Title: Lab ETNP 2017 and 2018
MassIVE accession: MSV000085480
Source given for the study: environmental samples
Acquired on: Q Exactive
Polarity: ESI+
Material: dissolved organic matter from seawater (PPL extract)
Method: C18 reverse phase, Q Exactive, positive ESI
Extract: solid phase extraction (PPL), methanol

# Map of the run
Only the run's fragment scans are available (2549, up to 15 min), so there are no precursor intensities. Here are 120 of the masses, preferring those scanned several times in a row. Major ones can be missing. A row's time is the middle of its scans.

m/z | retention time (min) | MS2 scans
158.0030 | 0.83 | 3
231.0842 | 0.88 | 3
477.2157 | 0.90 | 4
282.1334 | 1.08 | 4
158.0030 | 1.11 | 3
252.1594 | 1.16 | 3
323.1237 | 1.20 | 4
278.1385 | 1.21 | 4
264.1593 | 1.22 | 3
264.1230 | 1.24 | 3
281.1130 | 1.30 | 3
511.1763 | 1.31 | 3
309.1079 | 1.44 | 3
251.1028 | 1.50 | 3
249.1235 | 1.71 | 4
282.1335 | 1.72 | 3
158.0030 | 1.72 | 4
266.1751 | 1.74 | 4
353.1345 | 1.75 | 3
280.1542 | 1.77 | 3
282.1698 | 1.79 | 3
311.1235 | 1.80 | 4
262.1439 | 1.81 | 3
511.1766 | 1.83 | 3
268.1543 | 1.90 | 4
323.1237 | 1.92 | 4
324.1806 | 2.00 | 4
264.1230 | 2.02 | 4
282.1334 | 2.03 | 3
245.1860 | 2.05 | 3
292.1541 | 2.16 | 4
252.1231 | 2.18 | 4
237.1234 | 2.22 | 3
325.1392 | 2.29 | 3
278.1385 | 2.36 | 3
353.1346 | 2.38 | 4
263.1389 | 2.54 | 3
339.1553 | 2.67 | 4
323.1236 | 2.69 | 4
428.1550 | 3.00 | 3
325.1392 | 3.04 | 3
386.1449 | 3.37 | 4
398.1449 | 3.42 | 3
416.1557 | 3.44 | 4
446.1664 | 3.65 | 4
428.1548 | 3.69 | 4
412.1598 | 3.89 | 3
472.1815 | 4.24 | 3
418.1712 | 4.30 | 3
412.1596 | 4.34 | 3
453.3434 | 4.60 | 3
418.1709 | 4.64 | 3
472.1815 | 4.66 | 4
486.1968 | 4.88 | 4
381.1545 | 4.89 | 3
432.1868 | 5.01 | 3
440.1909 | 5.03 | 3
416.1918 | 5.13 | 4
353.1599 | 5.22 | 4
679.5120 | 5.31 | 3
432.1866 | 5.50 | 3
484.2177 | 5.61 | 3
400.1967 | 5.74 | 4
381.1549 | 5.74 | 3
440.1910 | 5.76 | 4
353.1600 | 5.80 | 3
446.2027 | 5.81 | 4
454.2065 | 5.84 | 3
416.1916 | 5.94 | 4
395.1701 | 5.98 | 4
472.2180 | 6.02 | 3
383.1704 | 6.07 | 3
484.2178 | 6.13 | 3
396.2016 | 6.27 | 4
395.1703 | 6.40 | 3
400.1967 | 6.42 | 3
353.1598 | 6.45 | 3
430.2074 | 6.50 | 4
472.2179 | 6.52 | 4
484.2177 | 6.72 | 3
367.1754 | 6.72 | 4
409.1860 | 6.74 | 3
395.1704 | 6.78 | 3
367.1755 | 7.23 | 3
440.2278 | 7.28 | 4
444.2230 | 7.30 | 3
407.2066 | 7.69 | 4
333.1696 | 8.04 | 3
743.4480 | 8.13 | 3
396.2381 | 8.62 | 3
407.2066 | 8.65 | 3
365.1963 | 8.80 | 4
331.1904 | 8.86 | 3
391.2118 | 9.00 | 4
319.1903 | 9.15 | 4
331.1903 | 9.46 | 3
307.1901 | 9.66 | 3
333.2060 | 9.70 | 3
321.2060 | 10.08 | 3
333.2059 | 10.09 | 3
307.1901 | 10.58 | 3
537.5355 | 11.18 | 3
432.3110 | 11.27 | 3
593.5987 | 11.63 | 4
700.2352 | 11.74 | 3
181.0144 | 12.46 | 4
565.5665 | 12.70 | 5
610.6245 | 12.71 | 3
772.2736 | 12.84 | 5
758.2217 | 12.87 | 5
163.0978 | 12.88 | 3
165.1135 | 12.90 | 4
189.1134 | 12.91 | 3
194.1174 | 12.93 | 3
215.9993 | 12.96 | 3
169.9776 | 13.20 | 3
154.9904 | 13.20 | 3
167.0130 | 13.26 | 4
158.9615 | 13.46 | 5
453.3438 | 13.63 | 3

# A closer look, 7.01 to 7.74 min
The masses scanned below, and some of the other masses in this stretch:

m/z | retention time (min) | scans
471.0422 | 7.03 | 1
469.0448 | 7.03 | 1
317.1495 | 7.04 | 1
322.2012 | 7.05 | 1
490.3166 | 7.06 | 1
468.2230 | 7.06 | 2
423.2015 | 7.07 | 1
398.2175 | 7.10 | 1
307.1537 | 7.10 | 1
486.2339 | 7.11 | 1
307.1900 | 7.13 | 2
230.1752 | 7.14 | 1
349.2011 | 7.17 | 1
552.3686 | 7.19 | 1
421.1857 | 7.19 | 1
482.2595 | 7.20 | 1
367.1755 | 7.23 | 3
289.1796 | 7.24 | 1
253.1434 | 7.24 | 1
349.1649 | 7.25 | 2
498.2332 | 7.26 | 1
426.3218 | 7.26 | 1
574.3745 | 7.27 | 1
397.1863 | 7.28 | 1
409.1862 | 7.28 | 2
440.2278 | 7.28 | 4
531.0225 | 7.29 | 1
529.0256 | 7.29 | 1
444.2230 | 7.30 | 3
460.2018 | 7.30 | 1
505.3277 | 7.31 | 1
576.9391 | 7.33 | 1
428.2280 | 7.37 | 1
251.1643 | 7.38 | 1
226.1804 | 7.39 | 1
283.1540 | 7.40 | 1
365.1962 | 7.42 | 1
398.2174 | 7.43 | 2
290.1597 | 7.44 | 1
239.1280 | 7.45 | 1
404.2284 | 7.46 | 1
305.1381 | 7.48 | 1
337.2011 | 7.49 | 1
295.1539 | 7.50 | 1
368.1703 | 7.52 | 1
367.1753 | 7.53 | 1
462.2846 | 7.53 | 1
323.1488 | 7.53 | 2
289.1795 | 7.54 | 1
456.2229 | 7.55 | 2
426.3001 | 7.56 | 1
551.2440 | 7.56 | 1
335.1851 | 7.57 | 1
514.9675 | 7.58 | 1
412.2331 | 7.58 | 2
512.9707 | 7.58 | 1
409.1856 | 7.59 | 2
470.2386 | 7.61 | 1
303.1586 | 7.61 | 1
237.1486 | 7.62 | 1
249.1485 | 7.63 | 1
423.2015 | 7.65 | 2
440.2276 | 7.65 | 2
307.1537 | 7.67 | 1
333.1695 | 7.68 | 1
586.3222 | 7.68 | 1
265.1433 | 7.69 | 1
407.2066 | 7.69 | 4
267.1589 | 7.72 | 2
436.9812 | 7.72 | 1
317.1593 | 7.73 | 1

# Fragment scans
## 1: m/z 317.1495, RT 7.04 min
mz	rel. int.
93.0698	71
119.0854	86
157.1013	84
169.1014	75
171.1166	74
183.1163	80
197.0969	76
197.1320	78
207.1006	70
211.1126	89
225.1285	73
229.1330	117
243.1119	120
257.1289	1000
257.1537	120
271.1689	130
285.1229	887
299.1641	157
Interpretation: Best ion formula, uncertain: C17H21N2O4+.
Peaks:
93.0698: C7H9+
119.0854: C9H11+ loss of C8H10N2O4
157.1013: C12H13+ loss of C5H8N2O4
169.1014: C13H13+ loss of C4H8N2O4
171.1166: C13H15+ loss of C4H6N2O4
183.1163: C14H15+ loss of C3H6N2O4
197.0969: C14H13O+ loss of C3H8N2O3
197.1320: C15H17+ loss of C2H4N2O4
207.1006: C12H15O3+ loss of C5H6N2O
211.1126: C15H15O+ loss of C2H6N2O3
229.1330: C14H17N2O+ loss of C3H4O3
243.1119: C14H15N2O2+ loss of C3H6O2
257.1289: C15H17N2O2+ loss of C2H4O2
285.1229: C16H17N2O3+ loss of CH4O

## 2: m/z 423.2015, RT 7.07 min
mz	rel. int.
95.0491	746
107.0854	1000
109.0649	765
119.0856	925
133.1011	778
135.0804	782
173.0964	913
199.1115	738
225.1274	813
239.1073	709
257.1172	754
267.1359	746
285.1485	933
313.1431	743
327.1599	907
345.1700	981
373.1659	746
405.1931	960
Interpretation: Best ion formula, uncertain: C22H31O8+. Class: Prenol lipids.
Peaks:
95.0491: C6H7O+
107.0854: C8H11+
109.0649: C7H9O+
119.0856: C9H11+
135.0804: C9H11O+
173.0964: C12H13O+
199.1115: C14H15O+
225.1274: C16H17O+ loss of C6H14O7
257.1172: C16H17O3+ loss of C6H14O5
285.1485: C18H21O3+ loss of C4H10O5
313.1431: C19H21O4+
327.1599: C20H23O4+
345.1700: C20H25O5+ loss of C2H6O3
373.1659: C21H25O6+

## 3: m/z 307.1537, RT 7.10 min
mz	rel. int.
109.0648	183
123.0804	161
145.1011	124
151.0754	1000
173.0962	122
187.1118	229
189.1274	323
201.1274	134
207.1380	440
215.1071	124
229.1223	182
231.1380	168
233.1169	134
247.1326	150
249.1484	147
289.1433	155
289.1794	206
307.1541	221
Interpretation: Ion formula C17H23O5+; adduct and structure open. This scan alone may not settle the call.
Peaks:
109.0648: C7H9O+ loss of C10H14O4
123.0804: C8H11O+ loss of C9H12O4
145.1011: C11H13+ loss of C6H10O5
151.0754: C9H11O2+ loss of C8H12O3
173.0962: C12H13O+ loss of C5H10O4
187.1118: C13H15O+ loss of C4H8O4
189.1274: C13H17O+ loss of C4H6O4
201.1274: C14H17O+ loss of C3H6O4
207.1380: C13H19O2+ loss of C4H4O3
215.1071: C14H15O2+ loss of C3H8O3
229.1223: C15H17O2+ loss of C2H6O3
231.1380: C15H19O2+ loss of C2H4O3
233.1169: C14H17O3+ loss of C3H6O2
247.1326: C15H19O3+ loss of C2H4O2
249.1484: C15H21O3+ loss of C2H2O2
289.1433: C17H21O4+ loss of H2O
307.1541: C17H23O5+ (precursor)

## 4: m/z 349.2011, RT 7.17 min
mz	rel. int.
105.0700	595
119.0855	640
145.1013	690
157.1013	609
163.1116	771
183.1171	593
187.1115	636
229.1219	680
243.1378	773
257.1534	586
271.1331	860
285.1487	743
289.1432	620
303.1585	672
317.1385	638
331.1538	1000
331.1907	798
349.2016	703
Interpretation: Ion C20H29O5+, likely [M+H]+ of C20H28O5; structure open.
Ranked candidates for C20H28O5 [M+H]+:
Tricholomalide A, C=C1COC2C3C(=O)CC(C(C)C)C3(C)CC3OC(=O)CC3(C)C12O (4%)
CC(C)C12C=C3C(O)CC4C5(C)CCC(OC5=O)C4(C)C3(CC1)OO2 (4%)
Tricholomalide B, C=C(CO)C1(O)C=C2C(=O)CC(C(C)C)C2(C)CC2OC(=O)CC21C (4%)
Tricholomalide C, C=C(CO)C12C=C3C(=O)CC(C(C)C)C3(C)CC(O)C1(C)CC(=O)O2 (3%)
none of these (85%)
Peaks:
105.0700: C8H9+
119.0855: C9H11+
145.1013: C11H13+
157.1013: C12H13+ loss of C8H16O5
163.1116: C11H15O+ loss of C9H14O4
183.1171: C14H15+ loss of C6H14O5
187.1115: C13H15O+ loss of C7H14O4
229.1219: C15H17O2+ loss of C5H12O3
243.1378: C16H19O2+ loss of C4H10O3
257.1534: C17H21O2+ loss of C3H8O3
271.1331: C17H19O3+
285.1487: C18H21O3+
289.1432: C17H21O4+ loss of C3H8O
303.1585: C18H23O4+ loss of C2H6O
331.1907: C20H27O4+ loss of H2O
349.2016: C20H29O5+ (precursor)

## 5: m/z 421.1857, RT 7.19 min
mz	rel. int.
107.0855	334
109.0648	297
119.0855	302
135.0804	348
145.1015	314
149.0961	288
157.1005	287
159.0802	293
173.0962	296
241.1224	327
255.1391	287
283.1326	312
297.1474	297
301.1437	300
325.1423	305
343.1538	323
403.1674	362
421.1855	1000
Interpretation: Best ion formula, uncertain: C22H29O8+.
Peaks:
107.0855: C8H11+
109.0648: C7H9O+
119.0855: C9H11+
135.0804: C9H11O+
145.1015: C11H13+
149.0961: C10H13O+
157.1005: C12H13+
159.0802: C11H11O+
173.0962: C12H13O+
241.1224: C16H17O2+ loss of C6H12O6
255.1391: C17H19O2+ loss of C5H10O6
283.1326: C18H19O3+ loss of C4H10O5
297.1474: C19H21O3+ loss of C3H8O5
301.1437: C18H21O4+ loss of C4H8O4
325.1423: C20H21O4+
343.1538: C20H23O5+ loss of C2H6O3
421.1855: C22H29O8+ (precursor)

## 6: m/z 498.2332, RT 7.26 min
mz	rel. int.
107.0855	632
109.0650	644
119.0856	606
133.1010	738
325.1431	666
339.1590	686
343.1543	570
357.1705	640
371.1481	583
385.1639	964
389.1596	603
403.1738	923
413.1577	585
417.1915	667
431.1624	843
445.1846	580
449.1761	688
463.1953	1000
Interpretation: Best ion formula, uncertain: C24H36NO10+.
Peaks:
107.0855: C8H11+
109.0650: C7H9O+
119.0856: C9H11+
339.1590: C21H23O4+
357.1705: C21H25O5+
371.1481: C21H23O6+
385.1639: C22H25O6+
389.1596: C21H25O7+
403.1738: C22H27O7+
417.1915: C23H29O7+
445.1846: C24H29O8+ loss of 2 H2O + NH3
463.1953: C24H31O9+ loss of H2O + NH3

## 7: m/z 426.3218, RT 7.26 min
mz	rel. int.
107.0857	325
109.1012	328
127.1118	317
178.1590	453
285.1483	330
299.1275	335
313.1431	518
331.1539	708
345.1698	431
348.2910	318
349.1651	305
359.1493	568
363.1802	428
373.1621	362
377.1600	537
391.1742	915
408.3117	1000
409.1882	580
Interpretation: Best ion formula, uncertain: C24H44NO5+. This scan alone may not settle the call. Much of the strong signal is not assigned to this ion.

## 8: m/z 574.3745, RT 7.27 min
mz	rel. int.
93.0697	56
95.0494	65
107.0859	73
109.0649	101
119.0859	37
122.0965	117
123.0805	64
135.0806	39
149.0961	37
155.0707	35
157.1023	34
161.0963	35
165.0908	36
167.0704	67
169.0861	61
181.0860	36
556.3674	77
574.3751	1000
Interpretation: Best ion formula, uncertain: C33H52NO7+.
Peaks:
93.0697: C7H9+
95.0494: C6H7O+
107.0859: C8H11+
109.0649: C7H9O+
119.0859: C9H11+
122.0965: C8H12N+
123.0805: C8H11O+
135.0806: C9H11O+
149.0961: C10H13O+
155.0707: C8H11O3+
161.0963: C11H13O+
165.0908: C10H13O2+
167.0704: C9H11O3+
169.0861: C9H13O3+
181.0860: C10H13O3+
574.3751: C33H52NO7+ (precursor)

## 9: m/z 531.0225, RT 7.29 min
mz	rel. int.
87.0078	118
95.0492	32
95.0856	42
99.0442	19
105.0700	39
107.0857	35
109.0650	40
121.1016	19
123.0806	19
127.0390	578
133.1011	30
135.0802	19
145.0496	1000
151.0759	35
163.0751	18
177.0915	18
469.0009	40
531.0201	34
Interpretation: Small ions: 145.0496 C6H9O4+, 127.0390 C6H7O3+, 87.0078 C3H3O3+. Tentative formulas, best first: C23H15O13S+, score 0.64.

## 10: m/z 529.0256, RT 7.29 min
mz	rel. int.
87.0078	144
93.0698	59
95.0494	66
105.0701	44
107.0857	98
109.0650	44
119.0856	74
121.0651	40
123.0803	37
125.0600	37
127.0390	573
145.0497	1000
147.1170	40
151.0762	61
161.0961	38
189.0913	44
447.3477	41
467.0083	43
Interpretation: Small ions: 145.0497 C6H9O4+, 127.0390 C6H7O3+, 119.0856 C9H11+, 107.0857 C8H11+, 95.0494 C6H7O+, 93.0698 C7H9+, 87.0078 C3H3O3+. Tentative formulas, best first: C23H13O15+, score 0.90.

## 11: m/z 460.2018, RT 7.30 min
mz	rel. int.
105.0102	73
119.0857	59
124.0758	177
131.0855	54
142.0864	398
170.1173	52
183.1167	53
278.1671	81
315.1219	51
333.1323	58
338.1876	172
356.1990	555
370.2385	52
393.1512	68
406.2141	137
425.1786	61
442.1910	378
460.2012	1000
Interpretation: Precursor loses H2O to 442.1910. Small ions: 142.0864 C7H12NO2+, 131.0855 C10H11+, 124.0758 C7H10NO+, 119.0857 C9H11+.

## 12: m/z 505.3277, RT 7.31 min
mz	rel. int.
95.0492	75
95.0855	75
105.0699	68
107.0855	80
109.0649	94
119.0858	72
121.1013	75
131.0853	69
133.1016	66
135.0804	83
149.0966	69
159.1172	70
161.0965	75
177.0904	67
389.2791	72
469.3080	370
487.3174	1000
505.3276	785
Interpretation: Ion C28H45N2O6+, likely [M+H]+ of C28H44N2O6; structure open.
Peaks:
95.0492: C6H7O+
95.0855: C7H11+
105.0699: C8H9+
107.0855: C8H11+
109.0649: C7H9O+
119.0858: C9H11+
121.1013: C9H13+
131.0853: C10H11+
135.0804: C9H11O+
149.0966: C10H13O+
159.1172: C12H15+
161.0965: C11H13O+
177.0904: C11H13O2+
389.2791: C23H37N2O3+ loss of C5H8O3
469.3080: C28H41N2O4+ loss of 2 H2O
487.3174: C28H43N2O5+ loss of H2O
505.3276: C28H45N2O6+ (precursor)

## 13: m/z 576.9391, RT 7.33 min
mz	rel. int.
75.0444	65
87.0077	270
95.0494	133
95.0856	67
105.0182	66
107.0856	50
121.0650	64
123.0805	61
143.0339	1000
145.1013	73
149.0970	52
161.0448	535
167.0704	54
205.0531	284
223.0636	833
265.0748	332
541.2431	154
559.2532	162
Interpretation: Small ions: 145.1013 C11H13+, 143.0339 C6H7O4+, 123.0805 C8H11O+, 121.0650 C8H9O+, 107.0856 C8H11+, 105.0182 C3H5O4+, 95.0856 C7H11+, 95.0494 C6H7O+, 87.0077 C3H3O3+, 75.0444 C3H7O2+.

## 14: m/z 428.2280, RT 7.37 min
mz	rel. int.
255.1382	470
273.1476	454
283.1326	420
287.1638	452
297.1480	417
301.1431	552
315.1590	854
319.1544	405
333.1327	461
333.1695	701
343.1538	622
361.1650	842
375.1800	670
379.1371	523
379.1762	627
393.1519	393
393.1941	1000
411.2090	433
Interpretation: Ion C21H34NO8+, likely [M+NH4]+ of C21H30O8; structure open.
Peaks:
283.1326: C18H19O3+
287.1638: C18H23O3+
297.1480: C19H21O3+
301.1431: C18H21O4+
315.1590: C19H23O4+
319.1544: C18H23O5+
333.1327: C18H21O6+
333.1695: C19H25O5+
343.1538: C20H23O5+
361.1650: C20H25O6+
375.1800: C21H27O6+ loss of 2 H2O + NH3
379.1762: C20H27O7+

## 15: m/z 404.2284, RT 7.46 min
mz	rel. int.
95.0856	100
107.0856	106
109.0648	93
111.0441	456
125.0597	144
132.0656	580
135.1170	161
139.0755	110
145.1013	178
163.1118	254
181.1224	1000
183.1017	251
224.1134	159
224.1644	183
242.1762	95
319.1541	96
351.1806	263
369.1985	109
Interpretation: Precursor loses C6H12O6 to 224.1644. Tentative formulas, best first: C19H34NO8+, score 0.84. If right, neutral C19H30O8, [M+NH4]+. Under C19H34NO8+: peaks explained: 351.1806 C19H27O6+, 319.1541 C18H23O5+, 224.1644 C13H22NO2+, 224.1134 C8H18NO6+, 183.1017 C10H15O3+, 181.1224 C11H17O2+, 163.1118 C11H15O+, 145.1013 C11H13+, 139.0755 C8H11O2+, 135.1170 C10H15+, 125.0597 C7H9O2+, 111.0441 C6H7O2+, 109.0648 C7H9O+, 107.0856 C8H11+, 95.0856 C7H11+.

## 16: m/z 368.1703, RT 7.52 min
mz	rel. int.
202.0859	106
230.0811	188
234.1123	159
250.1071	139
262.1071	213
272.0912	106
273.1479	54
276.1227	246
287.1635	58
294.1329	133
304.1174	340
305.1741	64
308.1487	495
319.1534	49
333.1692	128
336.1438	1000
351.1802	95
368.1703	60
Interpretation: Ion C18H26NO7+, likely [M+H]+ of C18H25NO7; structure open.
Peaks:
202.0859: C12H12NO2+ loss of C6H14O5
234.1123: C13H16NO3+ loss of C5H10O4
250.1071: C13H16NO4+ loss of C5H10O3
262.1071: C14H16NO4+ loss of C4H10O3
272.0912: C15H14NO4+
273.1479: C17H21O3+ loss of CH5NO4
276.1227: C15H18NO4+ loss of C3H8O3
294.1329: C15H20NO5+ loss of C3H6O2
304.1174: C16H18NO5+
308.1487: C16H22NO5+ loss of C2H4O2
336.1438: C17H22NO6+ loss of CH4O
368.1703: C18H26NO7+ (precursor)

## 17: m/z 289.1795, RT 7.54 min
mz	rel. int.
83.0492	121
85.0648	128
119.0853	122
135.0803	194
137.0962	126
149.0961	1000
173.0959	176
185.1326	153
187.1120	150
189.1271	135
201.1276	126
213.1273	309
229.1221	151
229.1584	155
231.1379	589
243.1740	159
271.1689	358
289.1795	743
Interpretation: Ion formula C18H25O3+; adduct and structure open.
Peaks:
83.0492: C5H7O+
85.0648: C5H9O+
119.0853: C9H11+ loss of C9H14O3
135.0803: C9H11O+ loss of C9H14O2
137.0962: C9H13O+ loss of C9H12O2
149.0961: C10H13O+ loss of C8H12O2
173.0959: C12H13O+ loss of C6H12O2
185.1326: C14H17+ loss of C4H8O3
187.1120: C13H15O+ loss of C5H10O2
189.1271: C13H17O+ loss of C5H8O2
201.1276: C14H17O+ loss of C4H8O2
213.1273: C15H17O+ loss of C3H8O2
229.1221: C15H17O2+ loss of C3H8O
229.1584: C16H21O+ loss of C2H4O2
231.1379: C15H19O2+ loss of C3H6O
243.1740: C17H23O+ loss of CH2O2
271.1689: C18H23O2+ loss of H2O
289.1795: C18H25O3+ (precursor)

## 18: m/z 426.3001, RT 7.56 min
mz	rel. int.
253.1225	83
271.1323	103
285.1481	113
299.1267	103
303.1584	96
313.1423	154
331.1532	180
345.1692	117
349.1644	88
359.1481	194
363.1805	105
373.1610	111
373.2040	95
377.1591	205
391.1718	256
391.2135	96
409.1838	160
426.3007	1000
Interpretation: Best ion formula, uncertain: C27H40NO3+. The call may need more than this one scan. Much of the strong signal is not assigned to this ion.

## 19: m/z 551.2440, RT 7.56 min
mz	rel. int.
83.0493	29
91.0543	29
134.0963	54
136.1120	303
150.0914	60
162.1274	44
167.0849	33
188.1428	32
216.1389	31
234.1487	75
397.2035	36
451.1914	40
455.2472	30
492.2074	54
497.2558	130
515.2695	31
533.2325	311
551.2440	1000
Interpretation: Precursor loses H2O to 533.2325. Small ions: 162.1274 C11H16N+, 150.0914 C9H12NO+, 136.1120 C9H14N+, 134.0963 C9H12N+, 91.0543 C7H7+, 83.0493 C5H7O+. Tentative formulas, best first: C29H41Cl2N2O4+, score 0.12.

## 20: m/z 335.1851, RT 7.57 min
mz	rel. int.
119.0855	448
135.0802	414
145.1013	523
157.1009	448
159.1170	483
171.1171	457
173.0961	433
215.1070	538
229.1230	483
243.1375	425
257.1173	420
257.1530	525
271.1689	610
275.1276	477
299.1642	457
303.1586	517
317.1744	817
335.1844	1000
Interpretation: Ion formula C19H27O5+; adduct and structure open.
Peaks:
119.0855: C9H11+
135.0802: C9H11O+
145.1013: C11H13+ loss of C8H14O5
157.1009: C12H13+ loss of C7H14O5
159.1170: C12H15+ loss of C7H12O5
171.1171: C13H15+ loss of C6H12O5
173.0961: C12H13O+ loss of C7H14O4
215.1070: C14H15O2+ loss of C5H12O3
229.1230: C15H17O2+ loss of C4H10O3
243.1375: C16H19O2+ loss of C3H8O3
257.1173: C16H17O3+
257.1530: C17H21O2+ loss of C2H6O3
271.1689: C18H23O2+ loss of CH2O2 + H2O
275.1276: C16H19O4+ loss of C3H8O
299.1642: C19H23O3+ loss of 2 H2O
303.1586: C18H23O4+ loss of CH4O
317.1744: C19H25O4+ loss of H2O
335.1844: C19H27O5+ (precursor)

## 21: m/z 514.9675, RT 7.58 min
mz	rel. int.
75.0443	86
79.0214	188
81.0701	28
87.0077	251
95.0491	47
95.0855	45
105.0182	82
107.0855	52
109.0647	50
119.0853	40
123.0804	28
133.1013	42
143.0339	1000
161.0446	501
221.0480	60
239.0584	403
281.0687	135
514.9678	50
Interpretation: Small ions: 161.0446 C6H9O5+, 143.0339 C6H7O4+, 109.0647 C7H9O+, 107.0855 C8H11+, 105.0182 C3H5O4+, 87.0077 C3H3O3+, 75.0443 C3H7O2+.

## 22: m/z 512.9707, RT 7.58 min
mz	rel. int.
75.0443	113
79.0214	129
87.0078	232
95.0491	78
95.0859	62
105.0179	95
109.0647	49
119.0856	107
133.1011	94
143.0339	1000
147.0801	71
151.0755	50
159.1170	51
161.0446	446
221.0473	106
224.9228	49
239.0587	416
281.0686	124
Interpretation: Small ions: 161.0446 C6H9O5+, 159.1170 C12H15+, 143.0339 C6H7O4+, 119.0856 C9H11+, 105.0179 C3H5O4+, 95.0859 C7H11+, 95.0491 C6H7O+, 87.0078 C3H3O3+, 75.0443 C3H7O2+.

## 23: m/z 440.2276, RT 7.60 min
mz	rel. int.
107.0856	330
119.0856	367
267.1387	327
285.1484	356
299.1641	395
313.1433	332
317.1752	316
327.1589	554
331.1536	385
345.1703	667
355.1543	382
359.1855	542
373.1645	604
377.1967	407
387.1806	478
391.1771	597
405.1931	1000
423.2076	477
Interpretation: Ion C22H34NO8+, likely [M+NH4]+ of C22H30O8; structure open.
Peaks:
107.0856: C8H11+
119.0856: C9H11+
299.1641: C19H23O3+
313.1433: C19H21O4+
317.1752: C19H25O4+ loss of C3H9NO4
327.1589: C20H23O4+
331.1536: C19H23O5+
345.1703: C20H25O5+
355.1543: C21H23O5+
359.1855: C21H27O5+
373.1645: C21H25O6+
377.1967: C21H29O6+ loss of CH5NO2
387.1806: C22H27O6+ loss of 2 H2O + NH3

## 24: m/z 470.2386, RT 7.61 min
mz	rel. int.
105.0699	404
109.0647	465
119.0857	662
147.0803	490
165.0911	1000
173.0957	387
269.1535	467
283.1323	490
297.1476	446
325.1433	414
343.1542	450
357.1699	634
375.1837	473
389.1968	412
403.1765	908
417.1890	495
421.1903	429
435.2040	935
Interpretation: Ion C23H36NO9+, likely [M+NH4]+ of C23H32O9; structure open.
Peaks:
105.0699: C8H9+
109.0647: C7H9O+
119.0857: C9H11+
147.0803: C10H11O+
165.0911: C10H13O2+
173.0957: C12H13O+
325.1433: C20H21O4+
343.1542: C20H23O5+
357.1699: C21H25O5+
389.1968: C22H29O6+
403.1765: C22H27O7+
417.1890: C23H29O7+ loss of 2 H2O + NH3

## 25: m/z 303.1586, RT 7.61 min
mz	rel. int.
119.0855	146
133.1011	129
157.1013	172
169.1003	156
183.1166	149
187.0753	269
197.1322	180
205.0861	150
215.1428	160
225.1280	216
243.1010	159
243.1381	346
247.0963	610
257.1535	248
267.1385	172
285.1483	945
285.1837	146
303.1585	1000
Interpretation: Ion formula C18H23O4+; adduct and structure open.
Peaks:
119.0855: C9H11+ loss of C9H12O4
157.1013: C12H13+ loss of C6H10O4
169.1003: C13H13+ loss of C5H10O4
183.1166: C14H15+ loss of C4H8O4
187.0753: C12H11O2+ loss of C6H12O2
197.1322: C15H17+ loss of C3H6O4
205.0861: C12H13O3+ loss of C6H10O
215.1428: C15H19O+ loss of C3H4O3
225.1280: C16H17O+ loss of C2H6O3
243.1010: C15H15O3+ loss of C3H8O
243.1381: C16H19O2+ loss of C2H4O2
247.0963: C14H15O4+ loss of C4H8
257.1535: C17H21O2+ loss of CH2O2
267.1385: C18H19O2+ loss of 2 H2O
285.1483: C18H21O3+ loss of H2O
303.1585: C18H23O4+ (precursor)

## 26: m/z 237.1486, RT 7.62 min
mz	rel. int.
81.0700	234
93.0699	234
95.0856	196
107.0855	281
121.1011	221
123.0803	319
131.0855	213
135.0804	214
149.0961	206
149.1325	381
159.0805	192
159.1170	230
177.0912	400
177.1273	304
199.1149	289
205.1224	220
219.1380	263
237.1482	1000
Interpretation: Ion C14H21O3+, likely [M+H]+ of C14H20O3; structure open.
Peaks:
81.0700: C6H9+ loss of C8H12O3
93.0699: C7H9+ loss of C7H12O3
95.0856: C7H11+ loss of C7H10O3
107.0855: C8H11+ loss of C6H10O3
121.1011: C9H13+ loss of C5H8O3
123.0803: C8H11O+ loss of C6H10O2
131.0855: C10H11+ loss of C4H10O3
135.0804: C9H11O+ loss of C5H10O2
149.0961: C10H13O+ loss of C4H8O2
149.1325: C11H17+ loss of C3H4O3
159.0805: C11H11O+
159.1170: C12H15+ loss of C2H6O3
177.0912: C11H13O2+ loss of C3H8O
177.1273: C12H17O+ loss of C2H4O2
205.1224: C13H17O2+ loss of CH4O
219.1380: C14H19O2+ loss of H2O
237.1482: C14H21O3+ (precursor)

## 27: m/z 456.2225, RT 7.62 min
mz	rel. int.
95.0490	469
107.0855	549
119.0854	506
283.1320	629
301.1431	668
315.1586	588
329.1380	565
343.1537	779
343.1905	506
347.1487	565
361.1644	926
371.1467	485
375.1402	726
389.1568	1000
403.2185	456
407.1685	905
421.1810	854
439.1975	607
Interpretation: Ion formula C22H34NO9+; adduct and structure open.
Peaks:
95.0490: C6H7O+
107.0855: C8H11+
119.0854: C9H11+
315.1586: C19H23O4+
329.1380: C19H21O5+
343.1537: C20H23O5+
343.1905: C21H27O4+
347.1487: C19H23O6+
361.1644: C20H25O6+
403.2185: C19H33NO8+•
407.1685: C21H27O8+
439.1975: C22H31O9+ loss of NH3

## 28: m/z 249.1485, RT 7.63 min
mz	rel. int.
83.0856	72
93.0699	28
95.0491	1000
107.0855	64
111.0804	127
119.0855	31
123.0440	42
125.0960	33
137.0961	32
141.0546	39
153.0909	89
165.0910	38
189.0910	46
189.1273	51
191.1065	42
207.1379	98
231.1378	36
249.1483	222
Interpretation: Ion formula C15H21O3+; adduct and structure open.
Peaks:
83.0856: C6H11+ loss of C9H10O3
95.0491: C6H7O+ loss of C9H14O2
107.0855: C8H11+ loss of C7H10O3
111.0804: C7H11O+ loss of C8H10O2
123.0440: C7H7O2+ loss of C8H14O
153.0909: C9H13O2+ loss of C6H8O
189.0910: C12H13O2+ loss of C3H8O
189.1273: C13H17O+ loss of C2H4O2
191.1065: C12H15O2+ loss of C3H6O
207.1379: C13H19O2+ loss of C2H2O
249.1483: C15H21O3+ (precursor)

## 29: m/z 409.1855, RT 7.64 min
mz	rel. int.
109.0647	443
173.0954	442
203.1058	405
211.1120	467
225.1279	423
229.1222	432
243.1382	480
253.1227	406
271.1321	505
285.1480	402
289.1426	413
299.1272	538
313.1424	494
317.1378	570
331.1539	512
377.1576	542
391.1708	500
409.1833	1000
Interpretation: Ion C21H29O8+, likely [M+H]+ of C21H28O8; structure open.
Peaks:
109.0647: C7H9O+
173.0954: C12H13O+
203.1058: C13H15O2+
211.1120: C15H15O+ loss of C6H14O7
225.1279: C16H17O+ loss of C5H12O7
229.1222: C15H17O2+ loss of C6H12O6
243.1382: C16H19O2+ loss of C5H10O6
271.1321: C17H19O3+ loss of C4H10O5
285.1480: C18H21O3+ loss of C3H8O5
289.1426: C17H21O4+ loss of C4H8O4
299.1272: C18H19O4+
313.1424: C19H21O4+
317.1378: C18H21O5+ loss of C3H8O3
331.1539: C19H23O5+ loss of C2H6O3
409.1833: C21H29O8+ (precursor)

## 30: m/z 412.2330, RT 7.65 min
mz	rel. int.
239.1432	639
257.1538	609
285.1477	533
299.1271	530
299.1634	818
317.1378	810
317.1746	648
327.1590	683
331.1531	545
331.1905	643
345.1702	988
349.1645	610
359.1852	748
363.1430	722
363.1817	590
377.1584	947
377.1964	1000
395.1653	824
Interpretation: Ion C21H34NO7+, likely [M+NH4]+ of C21H30O7; structure open.
Peaks:
285.1477: C18H21O3+
299.1271: C18H19O4+
299.1634: C19H23O3+
317.1378: C18H21O5+
317.1746: C19H25O4+
327.1590: C20H23O4+
331.1531: C19H23O5+
331.1905: C20H27O4+
345.1702: C20H25O5+
349.1645: C19H25O6+
359.1852: C21H27O5+ loss of 2 H2O + NH3
363.1817: C20H27O6+
377.1964: C21H29O6+ loss of H2O + NH3

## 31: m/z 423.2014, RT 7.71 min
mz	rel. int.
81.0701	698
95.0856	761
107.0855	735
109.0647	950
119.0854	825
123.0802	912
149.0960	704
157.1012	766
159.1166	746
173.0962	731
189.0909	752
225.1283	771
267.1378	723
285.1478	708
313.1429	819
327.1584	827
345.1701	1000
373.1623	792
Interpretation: Appears at about the same time as scan 23, and together they fit one molecule, C22H30O8, as [M+NH4]+ there and [M+H]+ here. The ion is then C22H31O8+.
Peaks:
81.0701: C6H9+
95.0856: C7H11+
107.0855: C8H11+
109.0647: C7H9O+
119.0854: C9H11+
123.0802: C8H11O+
149.0960: C10H13O+
157.1012: C12H13+
159.1166: C12H15+
173.0962: C12H13O+
189.0909: C12H13O2+
225.1283: C16H17O+ loss of C6H14O7
285.1478: C18H21O3+ loss of C4H10O5
313.1429: C19H21O4+
327.1584: C20H23O4+
345.1701: C20H25O5+ loss of C2H6O3

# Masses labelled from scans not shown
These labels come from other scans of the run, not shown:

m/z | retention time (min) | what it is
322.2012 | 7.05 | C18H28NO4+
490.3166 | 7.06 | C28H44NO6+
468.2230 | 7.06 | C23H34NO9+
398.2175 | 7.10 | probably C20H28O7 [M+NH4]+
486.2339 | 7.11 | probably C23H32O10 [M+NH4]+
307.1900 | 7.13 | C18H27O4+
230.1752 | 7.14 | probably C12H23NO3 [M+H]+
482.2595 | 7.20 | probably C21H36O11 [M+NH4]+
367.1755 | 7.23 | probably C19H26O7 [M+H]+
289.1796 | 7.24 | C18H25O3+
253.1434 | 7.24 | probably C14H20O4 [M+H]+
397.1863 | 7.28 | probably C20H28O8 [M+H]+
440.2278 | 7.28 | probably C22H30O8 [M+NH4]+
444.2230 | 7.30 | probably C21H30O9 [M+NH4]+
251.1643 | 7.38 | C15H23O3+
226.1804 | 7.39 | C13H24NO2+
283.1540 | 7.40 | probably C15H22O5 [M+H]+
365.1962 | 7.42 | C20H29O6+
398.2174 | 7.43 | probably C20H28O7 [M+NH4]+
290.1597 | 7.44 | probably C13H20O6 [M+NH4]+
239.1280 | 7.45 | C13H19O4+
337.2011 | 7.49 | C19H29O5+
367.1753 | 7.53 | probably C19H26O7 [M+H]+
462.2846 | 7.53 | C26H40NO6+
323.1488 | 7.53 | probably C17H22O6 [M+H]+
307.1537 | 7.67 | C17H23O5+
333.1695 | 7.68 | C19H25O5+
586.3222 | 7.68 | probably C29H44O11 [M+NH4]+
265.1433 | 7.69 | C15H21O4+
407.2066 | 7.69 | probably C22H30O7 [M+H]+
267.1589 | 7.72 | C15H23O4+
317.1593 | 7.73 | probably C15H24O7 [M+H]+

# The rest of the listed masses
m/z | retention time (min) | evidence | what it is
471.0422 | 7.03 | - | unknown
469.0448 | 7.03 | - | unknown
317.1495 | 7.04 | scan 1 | tentatively C17H21N2O4+
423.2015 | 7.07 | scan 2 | tentatively C22H31O8+
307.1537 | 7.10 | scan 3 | probably C17H23O5+
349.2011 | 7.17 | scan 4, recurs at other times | probably C20H28O5 [M+H]+ (perhaps background, or a peak's tail)
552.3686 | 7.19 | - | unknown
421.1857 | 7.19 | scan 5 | tentatively C22H29O8+
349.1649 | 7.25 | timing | probably [M+H-H2O]+ of the molecule that gives 367.1755 (C19H26O7)
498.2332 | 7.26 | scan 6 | tentatively C24H36NO10+
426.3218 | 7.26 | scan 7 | tentatively C24H44NO5+ (the spectrum may be mixed)
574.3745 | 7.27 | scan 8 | tentatively C33H52NO7+
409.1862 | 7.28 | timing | probably [M+H-H2O]+ of the molecule that gives 444.2230 (C21H30O9)
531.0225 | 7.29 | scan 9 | unknown
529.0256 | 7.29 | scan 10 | unknown
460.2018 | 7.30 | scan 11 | unknown
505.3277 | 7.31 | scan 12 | probably C28H44N2O6 [M+H]+
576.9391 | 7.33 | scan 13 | unknown
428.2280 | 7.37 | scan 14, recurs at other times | probably C21H30O8 [M+NH4]+ (perhaps background, or a peak's tail)
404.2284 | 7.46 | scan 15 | unknown
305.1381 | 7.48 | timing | probably [M+H-H2O]+ of the molecule that gives 323.1488 (C17H22O6)
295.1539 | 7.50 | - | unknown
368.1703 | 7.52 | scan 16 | probably C18H25NO7 [M+H]+
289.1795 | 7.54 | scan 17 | C18H25O3+
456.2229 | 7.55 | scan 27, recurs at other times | C22H34NO9+ (perhaps background, or a peak's tail)
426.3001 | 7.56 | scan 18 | tentatively C27H40NO3+ (the spectrum may be mixed)
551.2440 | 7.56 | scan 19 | unknown
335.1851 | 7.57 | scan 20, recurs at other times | C19H27O5+ (perhaps background, or a peak's tail)
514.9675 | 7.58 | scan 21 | unknown
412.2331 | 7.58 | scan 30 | probably C21H30O7 [M+NH4]+
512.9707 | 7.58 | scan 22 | unknown
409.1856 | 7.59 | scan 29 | probably C21H28O8 [M+H]+
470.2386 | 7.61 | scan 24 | probably C23H32O9 [M+NH4]+
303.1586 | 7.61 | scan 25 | C18H23O4+
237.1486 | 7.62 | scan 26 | probably C14H20O3 [M+H]+
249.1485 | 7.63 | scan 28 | C15H21O3+
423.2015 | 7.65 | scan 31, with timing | probably [M+H]+ of the molecule that gives 440.2276 (C22H30O8)
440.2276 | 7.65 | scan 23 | probably C22H30O8 [M+NH4]+
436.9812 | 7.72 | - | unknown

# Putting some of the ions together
- At 7.23 min, 2 masses probably come from one molecule, C19H26O7: 367.1755 [M+H]+ and 349.1649 [M+H-H2O]+.
- At 7.30 min, 2 masses probably come from one molecule, C21H30O9: 444.2230 [M+NH4]+ and 409.1862 [M+H-H2O]+.
- At 7.53 min, 2 masses probably come from one molecule, C17H22O6: 323.1488 [M+H]+ and 305.1381 [M+H-H2O]+.
- At 7.65 min, 2 masses probably come from one molecule, C22H30O8: 440.2276 [M+NH4]+ and 423.2015 [M+H]+.